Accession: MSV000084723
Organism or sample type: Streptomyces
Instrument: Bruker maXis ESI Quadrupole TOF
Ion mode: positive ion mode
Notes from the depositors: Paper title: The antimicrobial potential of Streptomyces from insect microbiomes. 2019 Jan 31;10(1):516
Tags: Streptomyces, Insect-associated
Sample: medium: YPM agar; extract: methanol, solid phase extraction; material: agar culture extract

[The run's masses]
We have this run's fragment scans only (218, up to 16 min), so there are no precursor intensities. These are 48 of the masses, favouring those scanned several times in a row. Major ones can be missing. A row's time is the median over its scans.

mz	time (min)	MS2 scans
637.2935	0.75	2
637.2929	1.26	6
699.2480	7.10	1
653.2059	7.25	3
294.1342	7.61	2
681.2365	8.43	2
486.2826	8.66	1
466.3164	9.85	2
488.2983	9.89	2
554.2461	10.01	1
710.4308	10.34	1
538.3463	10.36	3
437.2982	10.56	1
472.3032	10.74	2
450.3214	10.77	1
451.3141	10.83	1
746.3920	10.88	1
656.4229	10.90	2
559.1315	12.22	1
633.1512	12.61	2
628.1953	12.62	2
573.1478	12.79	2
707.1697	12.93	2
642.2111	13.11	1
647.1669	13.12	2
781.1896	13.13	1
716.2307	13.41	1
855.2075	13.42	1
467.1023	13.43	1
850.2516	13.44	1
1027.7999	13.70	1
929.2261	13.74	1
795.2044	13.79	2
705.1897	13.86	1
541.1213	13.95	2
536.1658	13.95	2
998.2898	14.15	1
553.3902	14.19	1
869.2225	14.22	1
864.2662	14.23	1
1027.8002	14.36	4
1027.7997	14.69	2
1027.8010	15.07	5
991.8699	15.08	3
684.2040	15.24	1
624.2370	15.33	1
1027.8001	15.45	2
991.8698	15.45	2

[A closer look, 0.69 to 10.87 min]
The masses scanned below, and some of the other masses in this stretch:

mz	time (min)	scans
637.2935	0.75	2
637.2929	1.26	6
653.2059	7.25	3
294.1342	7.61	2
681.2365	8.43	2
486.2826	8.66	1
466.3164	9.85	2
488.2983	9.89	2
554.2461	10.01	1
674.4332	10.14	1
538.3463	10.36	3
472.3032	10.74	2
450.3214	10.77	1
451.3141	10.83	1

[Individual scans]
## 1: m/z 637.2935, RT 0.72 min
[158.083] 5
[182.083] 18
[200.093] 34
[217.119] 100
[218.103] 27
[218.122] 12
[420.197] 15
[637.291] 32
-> Tentatively Glucoallosamidin A, COCC1OC(OC2C(CO)OC(OC3C(O)C4N=C(N(C)C)OC4C3CO)C(NC(C)=O)C2O)C(NC(C)=O)C(O)C1O or a related isomer (C26H44N4O14, [M+H]+). Class: Organooxygen compounds.
Peak assignments:
- 158.083 C7H12NO3+
- 182.083 C9H12NO3+
- 200.093 C9H14NO4+
- 217.119 C9H17N2O4+
- 218.103 C9H16NO5+
- 420.197 C17H30N3O9+
- 637.291 C26H45N4O14+ precursor
Possible structures for C26H44N4O14 [M+H]+ (probability):
- Glucoallosamidin A, COCC1OC(OC2C(CO)OC(OC3C(O)C4N=C(N(C)C)OC4C3CO)C(NC(C)=O)C2O)C(NC(C)=O)C(O)C1O: 26%
- CC(=O)NC1C(OC2C(O)C3N=C(N(C)C)OC3C2CO)OC(CO)C(OC2OC(C)(CO)C(O)C(O)C2NC(C)=O)C1O: 23%
- other: 51%

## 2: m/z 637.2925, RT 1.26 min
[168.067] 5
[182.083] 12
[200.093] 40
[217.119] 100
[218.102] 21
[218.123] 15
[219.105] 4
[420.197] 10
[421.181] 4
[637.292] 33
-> Tentatively Glucoallosamidin A, COCC1OC(OC2C(CO)OC(OC3C(O)C4N=C(N(C)C)OC4C3CO)C(NC(C)=O)C2O)C(NC(C)=O)C(O)C1O or a related isomer (C26H44N4O14, [M+H]+). Class: Organooxygen compounds.
Peak assignments:
- 168.067 C8H10NO3+
- 182.083 C9H12NO3+
- 200.093 C9H14NO4+
- 217.119 C9H17N2O4+
- 218.102 C9H16NO5+
- 420.197 C17H30N3O9+
- 637.292 C26H45N4O14+ precursor
Possible structures for C26H44N4O14 [M+H]+ (probability):
- Glucoallosamidin A, COCC1OC(OC2C(CO)OC(OC3C(O)C4N=C(N(C)C)OC4C3CO)C(NC(C)=O)C2O)C(NC(C)=O)C(O)C1O: 34%
- CC(=O)NC1C(OC2C(O)C3N=C(N(C)C)OC3C2CO)OC(CO)C(OC2OC(C)(CO)C(O)C(O)C2NC(C)=O)C1O: 23%
- other: 43%

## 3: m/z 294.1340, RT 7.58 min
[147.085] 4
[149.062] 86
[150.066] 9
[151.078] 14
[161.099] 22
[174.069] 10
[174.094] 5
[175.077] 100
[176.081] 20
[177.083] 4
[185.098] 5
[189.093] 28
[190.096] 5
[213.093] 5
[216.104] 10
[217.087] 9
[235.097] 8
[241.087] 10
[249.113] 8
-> The ion is C15H20NO5+. Much of the strong signal is not assigned to this ion.

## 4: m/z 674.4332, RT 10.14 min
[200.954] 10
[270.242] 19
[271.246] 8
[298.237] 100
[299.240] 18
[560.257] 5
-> Tentative formulas, best first: C33H66NNaO9P+ 0.26.

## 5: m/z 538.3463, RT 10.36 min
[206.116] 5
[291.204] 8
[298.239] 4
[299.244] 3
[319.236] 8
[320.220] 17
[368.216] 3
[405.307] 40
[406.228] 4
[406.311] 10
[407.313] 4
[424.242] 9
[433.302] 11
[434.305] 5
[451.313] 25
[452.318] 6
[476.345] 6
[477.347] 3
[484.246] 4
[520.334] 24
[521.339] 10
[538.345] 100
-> Tentative formulas, best first: C28H48N3O7+ 0.26.

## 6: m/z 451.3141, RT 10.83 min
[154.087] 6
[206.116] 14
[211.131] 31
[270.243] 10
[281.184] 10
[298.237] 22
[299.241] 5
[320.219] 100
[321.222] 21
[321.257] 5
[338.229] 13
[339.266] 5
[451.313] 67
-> Tentative formulas, best first: C25H43N2O5+ 0.31.

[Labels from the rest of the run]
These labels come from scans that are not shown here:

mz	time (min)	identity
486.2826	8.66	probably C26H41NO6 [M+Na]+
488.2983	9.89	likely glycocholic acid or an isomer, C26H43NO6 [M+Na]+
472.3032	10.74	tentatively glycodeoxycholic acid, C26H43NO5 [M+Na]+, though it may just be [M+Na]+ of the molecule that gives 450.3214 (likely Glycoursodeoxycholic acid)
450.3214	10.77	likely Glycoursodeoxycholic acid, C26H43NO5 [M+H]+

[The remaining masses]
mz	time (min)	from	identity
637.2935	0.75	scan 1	tentatively Glucoallosamidin A or an isomer, C26H44N4O14 [M+H]+
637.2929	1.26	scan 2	tentatively Glucoallosamidin A or an isomer, C26H44N4O14 [M+H]+
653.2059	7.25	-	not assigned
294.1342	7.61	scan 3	probably C15H20NO5+ (the spectrum may be mixed)
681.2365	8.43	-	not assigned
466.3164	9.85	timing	probably [M+H]+ of the molecule that gives 488.2983 (likely glycocholic acid or an isomer)
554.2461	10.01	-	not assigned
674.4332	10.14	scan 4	not assigned
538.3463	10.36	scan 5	not assigned
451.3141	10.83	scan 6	not assigned

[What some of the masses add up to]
- At 9.89 min, 2 masses probably come from one molecule, likely glycocholic acid or an isomer (C26H43NO6): 488.2983 [M+Na]+ and 466.3164 [M+H]+.